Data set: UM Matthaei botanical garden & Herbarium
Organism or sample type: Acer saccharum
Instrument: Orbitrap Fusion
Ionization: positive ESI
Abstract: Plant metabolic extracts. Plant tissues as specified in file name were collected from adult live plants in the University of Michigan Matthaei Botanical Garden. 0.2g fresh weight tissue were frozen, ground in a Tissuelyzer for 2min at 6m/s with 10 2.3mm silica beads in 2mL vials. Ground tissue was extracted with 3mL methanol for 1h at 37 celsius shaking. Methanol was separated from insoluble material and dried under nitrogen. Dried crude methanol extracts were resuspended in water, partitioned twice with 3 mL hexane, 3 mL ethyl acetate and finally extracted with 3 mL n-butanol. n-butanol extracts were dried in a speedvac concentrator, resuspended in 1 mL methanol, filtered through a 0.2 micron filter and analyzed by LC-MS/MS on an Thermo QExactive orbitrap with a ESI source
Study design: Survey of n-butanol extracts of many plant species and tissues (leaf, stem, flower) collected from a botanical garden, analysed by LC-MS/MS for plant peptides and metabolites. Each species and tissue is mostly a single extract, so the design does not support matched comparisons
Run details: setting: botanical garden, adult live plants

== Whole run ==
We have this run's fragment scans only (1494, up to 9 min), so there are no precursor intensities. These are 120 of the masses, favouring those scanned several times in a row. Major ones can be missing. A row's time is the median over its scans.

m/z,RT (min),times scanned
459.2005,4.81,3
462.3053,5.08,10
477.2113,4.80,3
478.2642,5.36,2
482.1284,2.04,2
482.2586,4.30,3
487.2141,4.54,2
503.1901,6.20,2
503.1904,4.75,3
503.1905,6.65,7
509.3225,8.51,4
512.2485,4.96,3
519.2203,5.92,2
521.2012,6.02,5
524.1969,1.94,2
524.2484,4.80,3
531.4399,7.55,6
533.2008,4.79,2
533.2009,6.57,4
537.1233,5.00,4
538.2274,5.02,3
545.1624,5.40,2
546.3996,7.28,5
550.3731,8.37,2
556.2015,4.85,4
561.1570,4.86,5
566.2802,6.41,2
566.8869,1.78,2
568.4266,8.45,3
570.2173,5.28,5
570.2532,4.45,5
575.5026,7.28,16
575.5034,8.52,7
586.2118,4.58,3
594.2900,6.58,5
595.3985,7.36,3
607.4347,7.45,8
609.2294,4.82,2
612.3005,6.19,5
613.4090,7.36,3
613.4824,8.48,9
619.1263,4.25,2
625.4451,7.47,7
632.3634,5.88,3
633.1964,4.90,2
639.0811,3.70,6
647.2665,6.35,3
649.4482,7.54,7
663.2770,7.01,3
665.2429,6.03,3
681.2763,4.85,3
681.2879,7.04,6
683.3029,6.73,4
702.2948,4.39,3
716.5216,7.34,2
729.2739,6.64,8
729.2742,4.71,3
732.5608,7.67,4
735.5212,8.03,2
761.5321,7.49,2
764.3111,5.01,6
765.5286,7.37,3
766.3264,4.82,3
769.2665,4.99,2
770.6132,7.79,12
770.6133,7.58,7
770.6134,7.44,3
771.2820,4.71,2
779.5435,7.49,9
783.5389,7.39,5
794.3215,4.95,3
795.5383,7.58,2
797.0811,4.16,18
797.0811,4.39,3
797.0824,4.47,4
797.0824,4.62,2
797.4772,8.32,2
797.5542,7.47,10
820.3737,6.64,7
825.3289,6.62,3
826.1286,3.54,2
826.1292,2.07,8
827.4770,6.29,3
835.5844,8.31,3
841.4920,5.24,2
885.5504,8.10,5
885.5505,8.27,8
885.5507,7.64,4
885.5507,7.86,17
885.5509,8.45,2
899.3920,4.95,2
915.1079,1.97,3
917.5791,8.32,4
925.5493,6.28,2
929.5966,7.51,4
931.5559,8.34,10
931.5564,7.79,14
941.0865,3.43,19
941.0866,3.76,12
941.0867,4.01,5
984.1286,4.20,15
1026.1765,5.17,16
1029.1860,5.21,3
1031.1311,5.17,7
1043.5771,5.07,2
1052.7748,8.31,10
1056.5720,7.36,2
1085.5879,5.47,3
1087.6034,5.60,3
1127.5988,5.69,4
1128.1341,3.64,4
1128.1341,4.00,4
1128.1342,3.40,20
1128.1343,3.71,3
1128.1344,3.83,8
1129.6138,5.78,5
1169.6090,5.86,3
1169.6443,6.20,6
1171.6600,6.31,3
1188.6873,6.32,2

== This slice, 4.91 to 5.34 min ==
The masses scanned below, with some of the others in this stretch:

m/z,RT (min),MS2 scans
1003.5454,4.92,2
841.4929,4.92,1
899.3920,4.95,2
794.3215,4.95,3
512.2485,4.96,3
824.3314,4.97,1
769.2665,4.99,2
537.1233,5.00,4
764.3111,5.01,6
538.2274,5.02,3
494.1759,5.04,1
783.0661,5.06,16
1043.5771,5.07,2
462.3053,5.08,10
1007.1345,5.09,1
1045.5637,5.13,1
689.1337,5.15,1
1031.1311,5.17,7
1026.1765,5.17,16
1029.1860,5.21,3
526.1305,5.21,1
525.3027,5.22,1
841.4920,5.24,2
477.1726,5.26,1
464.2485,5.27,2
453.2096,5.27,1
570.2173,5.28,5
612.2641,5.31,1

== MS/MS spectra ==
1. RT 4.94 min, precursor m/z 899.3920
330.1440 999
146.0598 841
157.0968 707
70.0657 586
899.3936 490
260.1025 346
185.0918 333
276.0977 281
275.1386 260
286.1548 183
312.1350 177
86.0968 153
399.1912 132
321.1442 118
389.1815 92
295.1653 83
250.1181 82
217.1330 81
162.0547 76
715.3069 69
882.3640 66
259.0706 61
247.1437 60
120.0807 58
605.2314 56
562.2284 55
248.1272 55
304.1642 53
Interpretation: By mass alone: 120.0807 C8H10N+, 86.0968 C5H12N+, 70.0657 C4H8N+. Often a marker: 86.0968 (leucine or isoleucine immonium), 70.0657 (proline immonium); isomers are possible. No formula scored well. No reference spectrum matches.

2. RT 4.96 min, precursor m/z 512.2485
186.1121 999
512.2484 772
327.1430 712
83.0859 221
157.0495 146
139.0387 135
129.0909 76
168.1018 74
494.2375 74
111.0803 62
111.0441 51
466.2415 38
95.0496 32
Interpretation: The ion is best explained as C25H38NO10+.
Peaks:
- m/z 512.2484 precursor
- m/z 494.2375 C25H36NO9+ (H2O lost)
- m/z 327.1430 C16H23O7+
- m/z 186.1121 C9H16NO3+
- m/z 168.1018 C9H14NO2+
- m/z 157.0495 C7H9O4+
- m/z 139.0387 C7H7O3+
- m/z 129.0909 C7H13O2+
- m/z 111.0803 C7H11O+
- m/z 111.0441 C6H7O2+
- m/z 83.0859 C6H11+

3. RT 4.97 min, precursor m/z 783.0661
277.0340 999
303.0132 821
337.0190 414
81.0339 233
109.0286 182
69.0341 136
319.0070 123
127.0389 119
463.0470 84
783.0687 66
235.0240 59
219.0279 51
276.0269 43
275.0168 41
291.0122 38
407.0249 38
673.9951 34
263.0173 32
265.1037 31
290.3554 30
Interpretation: C34H23O22+; most likely C34H22O22 as [M+H]+. No structure assigned. Likely class: Tannins.
Peaks:
- m/z 783.0687 precursor
- m/z 337.0190 C14H9O10+
- m/z 277.0340 C13H9O7+
- m/z 235.0240 C11H7O6+
- m/z 219.0279 C11H7O5+
- m/z 127.0389 C6H7O3+
- m/z 109.0286 C6H5O2+
- m/z 81.0339 C5H5O+
- m/z 69.0341 C4H5O+

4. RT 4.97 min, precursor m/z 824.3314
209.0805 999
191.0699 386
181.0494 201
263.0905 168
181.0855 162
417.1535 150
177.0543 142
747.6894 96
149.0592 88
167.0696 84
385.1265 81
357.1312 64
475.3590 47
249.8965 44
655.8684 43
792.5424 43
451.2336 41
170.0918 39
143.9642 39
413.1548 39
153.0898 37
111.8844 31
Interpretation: C39H54NO18+; most likely C39H50O18 as [M+NH4]+. No structure assigned. Likely class: Lignan glycosides.
Candidates for C39H50O18 [M+NH4]+, with the chance of each:
- COc1cc(C2OCC3C(c4cc(OC)c(OC(CO)C(O)c5cc(OC)c(OC6OC(CO)C(O)C(O)C6O)c(OC)c5)c(OC)c4)OCC23)cc(OC)c1O (9%)
- COc1cc(C(O)C(CO)Oc2c(OC)cc(C3OCC4C(c5cc(OC)c(OC6OC(CO)C(O)C(O)C6O)c(OC)c5)OCC34)cc2OC)cc(OC)c1O (7%)
- none of these (84%)
Peaks:
- m/z 451.2336 C24H35O8+
- m/z 417.1535 C22H25O8+
- m/z 385.1265 C21H21O7+
- m/z 357.1312 C20H21O6+
- m/z 263.0905 C14H15O5+
- m/z 209.0805 C11H13O4+
- m/z 191.0699 C11H11O3+
- m/z 181.0855 C10H13O3+
- m/z 181.0494 C9H9O4+
- m/z 177.0543 C10H9O3+
- m/z 167.0696 C9H11O3+
- m/z 149.0592 C9H9O2+

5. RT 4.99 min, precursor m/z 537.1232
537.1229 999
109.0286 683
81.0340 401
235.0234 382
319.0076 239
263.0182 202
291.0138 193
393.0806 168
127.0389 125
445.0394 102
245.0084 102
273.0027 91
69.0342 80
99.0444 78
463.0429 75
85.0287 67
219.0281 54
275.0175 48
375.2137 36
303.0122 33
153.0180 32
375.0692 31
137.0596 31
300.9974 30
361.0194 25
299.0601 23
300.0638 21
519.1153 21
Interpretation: Tentative composition C24H25O14+.
Peaks:
- m/z 537.1229 precursor
- m/z 393.0806 C18H17O10+
- m/z 375.0692 C18H15O9+
- m/z 291.0138 C13H7O8+
- m/z 275.0175 C13H7O7+
- m/z 263.0182 C12H7O7+
- m/z 235.0234 C11H7O6+
- m/z 219.0281 C11H7O5+
- m/z 153.0180 C7H5O4+
- m/z 137.0596 C8H9O2+
- m/z 127.0389 C6H7O3+
- m/z 109.0286 C6H5O2+
- m/z 99.0444 C5H7O2+
- m/z 85.0287 C4H5O2+
- m/z 81.0340 C5H5O+
- m/z 69.0342 C4H5O+

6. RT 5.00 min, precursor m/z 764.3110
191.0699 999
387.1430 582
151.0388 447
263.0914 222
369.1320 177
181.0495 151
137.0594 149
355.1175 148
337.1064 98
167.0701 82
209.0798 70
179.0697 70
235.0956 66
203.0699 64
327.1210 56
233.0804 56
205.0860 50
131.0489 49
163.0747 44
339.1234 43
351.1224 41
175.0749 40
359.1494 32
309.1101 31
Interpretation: [M+NH4]+ of C37H46O16; a weak lead is COc1cc(C2OC(c3cc(OC)c(OC(CO)C(O)c4ccc(OC5OC(CO)C(O)C(O)C5O)c(OC)c4)c(OC)c3)C3COCC23)ccc1O or something close to it. Likely class: Lignan glycosides.
Peaks:
- m/z 387.1430 C21H23O7+
- m/z 369.1320 C21H21O6+
- m/z 355.1175 C20H19O6+
- m/z 351.1224 C21H19O5+
- m/z 339.1234 C20H19O5+
- m/z 337.1064 C20H17O5+
- m/z 327.1210 C19H19O5+
- m/z 263.0914 C14H15O5+
- m/z 235.0956 C13H15O4+
- m/z 233.0804 C13H13O4+
- m/z 209.0798 C11H13O4+
- m/z 205.0860 C12H13O3+
- m/z 203.0699 C12H11O3+
- m/z 191.0699 C11H11O3+
- m/z 181.0495 C9H9O4+
- m/z 179.0697 C10H11O3+
- m/z 175.0749 C11H11O2+
- m/z 167.0701 C9H11O3+
- m/z 163.0747 C10H11O2+
- m/z 151.0388 C8H7O3+
- m/z 137.0594 C8H9O2+
- m/z 131.0489 C9H7O+

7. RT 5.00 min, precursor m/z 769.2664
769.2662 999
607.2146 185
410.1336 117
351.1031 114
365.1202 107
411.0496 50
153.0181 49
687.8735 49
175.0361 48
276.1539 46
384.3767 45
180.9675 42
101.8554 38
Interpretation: Elutes with scan 6, and together they fit one molecule, C37H46O16, as [M+NH4]+ there and [M+Na]+ here. The ion is then C37H46NaO16+.
Candidates for C37H46O16 [M+Na]+, with the chance of each:
- COc1cc(C2OCC3C(c4cc(OC)c(OC(CO)C(O)c5ccc(OC6OC(CO)C(O)C(O)C6O)c(OC)c5)c(OC)c4)OCC23)ccc1O (in silico) (14%)
- COc1cc(C2OC(c3cc(OC)c(OC(CO)C(O)c4ccc(OC5OC(CO)C(O)C(O)C5O)c(OC)c4)c(OC)c3)C3COCC23)ccc1O (4%)
- none of these (82%)
Peaks:
- m/z 769.2662 precursor
- m/z 607.2146 C31H36NaO11+
- m/z 365.1202 C16H22NaO8+
- m/z 351.1031 C15H20NaO8+
- m/z 175.0361 C8H8NaO3+
- m/z 153.0181 C7H5O4+

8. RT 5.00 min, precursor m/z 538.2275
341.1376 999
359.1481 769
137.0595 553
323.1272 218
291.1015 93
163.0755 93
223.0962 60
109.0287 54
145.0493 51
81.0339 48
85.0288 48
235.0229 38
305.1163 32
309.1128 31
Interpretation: [M+NH4]+ of C26H32O11; a weak lead is Matairesinoside, COc1cc(CC2COC(=O)C2Cc2ccc(OC3OC(CO)C(O)C(O)C3O)c(OC)c2)ccc1O or something close to it. Likely class: Lignan glycosides.
Peaks:
- m/z 359.1481 C20H23O6+
- m/z 341.1376 C20H21O5+
- m/z 291.1015 C19H15O3+
- m/z 223.0962 C12H15O4+
- m/z 163.0755 C10H11O2+
- m/z 145.0493 C6H9O4+
- m/z 137.0595 C8H9O2+
- m/z 109.0287 C6H5O2+
- m/z 85.0288 C4H5O2+
- m/z 81.0339 C5H5O+

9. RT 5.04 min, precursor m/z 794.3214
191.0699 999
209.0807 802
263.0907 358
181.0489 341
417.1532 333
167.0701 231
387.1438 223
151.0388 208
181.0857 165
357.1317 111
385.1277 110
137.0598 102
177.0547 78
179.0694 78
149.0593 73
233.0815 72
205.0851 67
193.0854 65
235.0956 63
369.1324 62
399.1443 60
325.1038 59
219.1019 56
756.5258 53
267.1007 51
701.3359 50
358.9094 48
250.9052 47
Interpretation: [M+NH4]+ of C38H48O17; a weak lead is COc1cc(C(O)C(CO)Oc2c(OC)cc(C3OC(c4cc(OC)c(O)c(OC)c4)C4COCC34)cc2OC)ccc1OC1OC(CO)C(O)C(O)C1O or something close to it. Likely class: Lignan glycosides.
Peaks:
- m/z 417.1532 C22H25O8+
- m/z 399.1443 C22H23O7+
- m/z 387.1438 C21H23O7+
- m/z 385.1277 C21H21O7+
- m/z 369.1324 C21H21O6+
- m/z 357.1317 C20H21O6+
- m/z 267.1007 C17H15O3+
- m/z 263.0907 C14H15O5+
- m/z 235.0956 C13H15O4+
- m/z 233.0815 C13H13O4+
- m/z 219.1019 C13H15O3+
- m/z 209.0807 C11H13O4+
- m/z 205.0851 C12H13O3+
- m/z 193.0854 C11H13O3+
- m/z 191.0699 C11H11O3+
- m/z 181.0857 C10H13O3+
- m/z 181.0489 C9H9O4+
- m/z 179.0694 C10H11O3+
- m/z 177.0547 C10H9O3+
- m/z 167.0701 C9H11O3+
- m/z 151.0388 C8H7O3+
- m/z 149.0593 C9H9O2+
- m/z 137.0598 C8H9O2+

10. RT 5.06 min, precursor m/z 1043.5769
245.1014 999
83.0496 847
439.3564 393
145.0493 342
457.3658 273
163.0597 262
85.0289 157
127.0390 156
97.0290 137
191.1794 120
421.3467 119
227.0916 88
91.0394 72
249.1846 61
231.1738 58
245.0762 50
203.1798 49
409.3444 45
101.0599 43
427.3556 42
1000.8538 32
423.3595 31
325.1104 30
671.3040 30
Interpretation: By mass alone: 127.0390 C6H7O3+, 97.0290 C5H5O2+, 91.0394 C3H7O3+, 85.0289 C4H5O2+, 83.0496 C5H7O+. No formula scored well. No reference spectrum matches.

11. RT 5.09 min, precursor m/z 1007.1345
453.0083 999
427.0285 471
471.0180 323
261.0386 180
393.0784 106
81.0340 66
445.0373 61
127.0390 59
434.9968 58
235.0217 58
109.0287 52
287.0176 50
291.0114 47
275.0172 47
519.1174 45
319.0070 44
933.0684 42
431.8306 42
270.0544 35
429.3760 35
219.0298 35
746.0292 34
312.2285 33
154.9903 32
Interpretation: By mass alone: 127.0390 C6H7O3+, 109.0287 C6H5O2+, 81.0340 C5H5O+. No formula scored well. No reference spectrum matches.

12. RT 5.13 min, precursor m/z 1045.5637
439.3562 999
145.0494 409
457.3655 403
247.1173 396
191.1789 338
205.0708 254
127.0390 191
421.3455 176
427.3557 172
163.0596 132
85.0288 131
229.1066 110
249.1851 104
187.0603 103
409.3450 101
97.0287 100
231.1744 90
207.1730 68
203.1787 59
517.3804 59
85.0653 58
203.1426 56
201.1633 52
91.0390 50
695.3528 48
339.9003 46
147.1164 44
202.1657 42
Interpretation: Tentative composition C52H85O21+. This scan alone may not settle the call.
Peaks:
- m/z 517.3804 C39H49+
- m/z 457.3655 C30H49O3+
- m/z 439.3562 C30H47O2+
- m/z 427.3557 C29H47O2+
- m/z 421.3455 C30H45O+
- m/z 409.3450 C29H45O+
- m/z 249.1851 C16H25O2+
- m/z 247.1173 C11H19O6+
- m/z 231.1744 C16H23O+
- m/z 229.1066 C11H17O5+
- m/z 205.0708 C8H13O6+
- m/z 203.1787 C15H23+
- m/z 203.1426 C14H19O+
- m/z 201.1633 C15H21+
- m/z 191.1789 C14H23+
- m/z 187.0603 C8H11O5+
- m/z 163.0596 C6H11O5+
- m/z 147.1164 C11H15+
- m/z 145.0494 C6H9O4+
- m/z 127.0390 C6H7O3+
- m/z 97.0287 C5H5O2+
- m/z 91.0390 C3H7O3+
- m/z 85.0653 C5H9O+
- m/z 85.0288 C4H5O2+

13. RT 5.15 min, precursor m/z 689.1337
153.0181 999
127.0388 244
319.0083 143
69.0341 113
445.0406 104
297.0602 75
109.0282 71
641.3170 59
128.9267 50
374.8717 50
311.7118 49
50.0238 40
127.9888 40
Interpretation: C31H29O18+; most likely C31H28O18 as [M+H]+. No structure assigned. Likely class: Tannins.
Peaks:
- m/z 445.0406 C20H13O12+
- m/z 297.0602 C13H13O8+
- m/z 153.0181 C7H5O4+
- m/z 127.0388 C6H7O3+
- m/z 109.0282 C6H5O2+
- m/z 69.0341 C4H5O+

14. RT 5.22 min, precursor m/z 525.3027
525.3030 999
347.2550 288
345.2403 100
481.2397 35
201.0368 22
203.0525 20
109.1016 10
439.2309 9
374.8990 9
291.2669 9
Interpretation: C26H46NaO9+; most likely C26H46O9 as [M+Na]+. No structure assigned.
Peaks:
- m/z 525.3030 precursor
- m/z 481.2397 C23H38NaO9+ (C3H8 lost)
- m/z 347.2550 C20H36NaO3+
- m/z 345.2403 C20H34NaO3+
- m/z 203.0525 C6H12NaO6+
- m/z 201.0368 C6H10NaO6+

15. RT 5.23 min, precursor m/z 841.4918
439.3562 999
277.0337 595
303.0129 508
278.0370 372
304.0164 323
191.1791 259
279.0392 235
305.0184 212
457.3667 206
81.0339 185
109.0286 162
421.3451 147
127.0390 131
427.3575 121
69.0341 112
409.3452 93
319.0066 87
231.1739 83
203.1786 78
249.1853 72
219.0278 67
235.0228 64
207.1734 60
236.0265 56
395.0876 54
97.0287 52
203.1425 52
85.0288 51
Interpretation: Tentative composition C44H73O15+.
Peaks:
- m/z 457.3667 C30H49O3+
- m/z 439.3562 C30H47O2+
- m/z 427.3575 C29H47O2+
- m/z 421.3451 C30H45O+
- m/z 409.3452 C29H45O+
- m/z 277.0337 C13H9O7+
- m/z 249.1853 C16H25O2+
- m/z 235.0228 C11H7O6+
- m/z 231.1739 C16H23O+
- m/z 219.0278 C11H7O5+
- m/z 207.1734 C14H23O+
- m/z 203.1786 C15H23+
- m/z 203.1425 C14H19O+
- m/z 191.1791 C14H23+
- m/z 127.0390 C6H7O3+
- m/z 109.0286 C6H5O2+
- m/z 97.0287 C5H5O2+
- m/z 85.0288 C4H5O2+
- m/z 81.0339 C5H5O+
- m/z 69.0341 C4H5O+

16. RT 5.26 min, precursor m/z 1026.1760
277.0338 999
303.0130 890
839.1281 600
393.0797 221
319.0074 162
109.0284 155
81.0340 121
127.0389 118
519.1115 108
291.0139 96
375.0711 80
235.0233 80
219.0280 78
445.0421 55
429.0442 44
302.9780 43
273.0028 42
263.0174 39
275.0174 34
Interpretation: Tentative composition C45H40NO27+. Likely class: Tannins.
Peaks:
- m/z 839.1281 C38H31O22+
- m/z 519.1115 C24H23O13+
- m/z 429.0442 C20H13O11+
- m/z 393.0797 C18H17O10+
- m/z 375.0711 C18H15O9+
- m/z 291.0139 C13H7O8+
- m/z 277.0338 C13H9O7+
- m/z 235.0233 C11H7O6+
- m/z 219.0280 C11H7O5+
- m/z 127.0389 C6H7O3+
- m/z 109.0284 C6H5O2+
- m/z 81.0340 C5H5O+

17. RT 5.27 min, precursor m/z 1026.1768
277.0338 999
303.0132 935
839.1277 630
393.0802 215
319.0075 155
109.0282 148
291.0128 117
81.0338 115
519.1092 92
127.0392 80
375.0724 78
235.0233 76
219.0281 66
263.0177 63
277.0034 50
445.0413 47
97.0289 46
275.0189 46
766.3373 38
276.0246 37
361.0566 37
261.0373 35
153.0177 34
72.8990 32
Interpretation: Tentative composition C45H40NO27+. Likely class: Tannins.
Peaks:
- m/z 839.1277 C38H31O22+
- m/z 445.0413 C20H13O12+
- m/z 393.0802 C18H17O10+
- m/z 375.0724 C18H15O9+
- m/z 291.0128 C13H7O8+
- m/z 277.0338 C13H9O7+
- m/z 275.0189 C13H7O7+
- m/z 263.0177 C12H7O7+
- m/z 235.0233 C11H7O6+
- m/z 219.0281 C11H7O5+
- m/z 127.0392 C6H7O3+
- m/z 109.0282 C6H5O2+
- m/z 97.0289 C5H5O2+
- m/z 81.0338 C5H5O+

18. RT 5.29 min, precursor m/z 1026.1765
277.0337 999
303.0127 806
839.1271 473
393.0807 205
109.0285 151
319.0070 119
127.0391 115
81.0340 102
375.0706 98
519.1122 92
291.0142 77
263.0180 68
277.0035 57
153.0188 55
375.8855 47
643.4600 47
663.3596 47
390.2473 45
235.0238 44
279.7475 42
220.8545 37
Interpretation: Tentative composition C45H40NO27+. Likely class: Tannins.
Peaks:
- m/z 839.1271 C38H31O22+
- m/z 519.1122 C24H23O13+
- m/z 393.0807 C18H17O10+
- m/z 375.0706 C18H15O9+
- m/z 291.0142 C13H7O8+
- m/z 277.0337 C13H9O7+
- m/z 263.0180 C12H7O7+
- m/z 235.0238 C11H7O6+
- m/z 153.0188 C7H5O4+
- m/z 127.0391 C6H7O3+
- m/z 109.0285 C6H5O2+
- m/z 81.0340 C5H5O+

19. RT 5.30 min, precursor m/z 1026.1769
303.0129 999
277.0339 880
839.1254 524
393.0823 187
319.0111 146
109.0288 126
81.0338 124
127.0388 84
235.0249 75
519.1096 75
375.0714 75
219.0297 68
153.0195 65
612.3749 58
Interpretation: Tentative composition C45H40NO27+.
Peaks:
- m/z 839.1254 C38H31O22+
- m/z 393.0823 C18H17O10+
- m/z 375.0714 C18H15O9+
- m/z 277.0339 C13H9O7+
- m/z 219.0297 C11H7O5+
- m/z 127.0388 C6H7O3+
- m/z 109.0288 C6H5O2+
- m/z 81.0338 C5H5O+

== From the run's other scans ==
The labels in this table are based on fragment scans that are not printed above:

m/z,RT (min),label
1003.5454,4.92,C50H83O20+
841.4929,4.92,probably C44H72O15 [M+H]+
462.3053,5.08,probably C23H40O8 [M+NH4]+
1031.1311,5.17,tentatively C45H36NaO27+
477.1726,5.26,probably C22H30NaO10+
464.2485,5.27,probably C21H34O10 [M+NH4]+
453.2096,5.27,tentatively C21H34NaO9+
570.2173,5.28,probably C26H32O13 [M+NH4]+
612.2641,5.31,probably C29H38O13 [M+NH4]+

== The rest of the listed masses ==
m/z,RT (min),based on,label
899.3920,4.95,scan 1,unknown
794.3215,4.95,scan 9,"tentatively COc1cc(C(O)C(CO)Oc2c(OC)cc(C3OC(c4cc(OC)c(O)c(OC)c4)C4COCC34)cc2OC)ccc1OC1OC(CO)C(O)C(O)C1O or an isomer, C38H48O17 [M+NH4]+"
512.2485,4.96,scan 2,C25H38NO10+
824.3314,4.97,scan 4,probably C39H50O18 [M+NH4]+
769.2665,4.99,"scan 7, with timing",probably [M+Na]+ of the molecule that gives 764.3111 (C37H46O16)
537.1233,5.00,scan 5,tentatively C24H25O14+
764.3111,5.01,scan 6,"tentatively COc1cc(C2OC(c3cc(OC)c(OC(CO)C(O)c4ccc(OC5OC(CO)C(O)C(O)C5O)c(OC)c4)c(OC)c3)C3COCC23)ccc1O or an isomer, C37H46O16 [M+NH4]+"
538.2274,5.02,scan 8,"tentatively Matairesinoside or an isomer, C26H32O11 [M+NH4]+"
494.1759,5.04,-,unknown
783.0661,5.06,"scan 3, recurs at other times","probably C34H22O22 [M+H]+ (perhaps background, or a peak's tail)"
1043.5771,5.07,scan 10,unknown
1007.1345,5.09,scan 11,unknown
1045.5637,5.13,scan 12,tentatively C52H85O21+
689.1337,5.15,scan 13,probably C31H28O18 [M+H]+
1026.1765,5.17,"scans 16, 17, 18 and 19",tentatively C45H40NO27+
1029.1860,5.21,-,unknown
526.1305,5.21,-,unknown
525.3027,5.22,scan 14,probably C26H46O9 [M+Na]+
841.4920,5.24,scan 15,tentatively C44H73O15+

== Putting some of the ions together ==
- At 5.01 min, 2 masses probably come from one molecule, tentatively COc1cc(C2OC(c3cc(OC)c(OC(CO)C(O)c4ccc(OC5OC(CO)C(O)C(O)C5O)c(OC)c4)c(OC)c3)C3COCC23)ccc1O or an isomer (C37H46O16): 764.3111 [M+NH4]+ and 769.2665 [M+Na]+.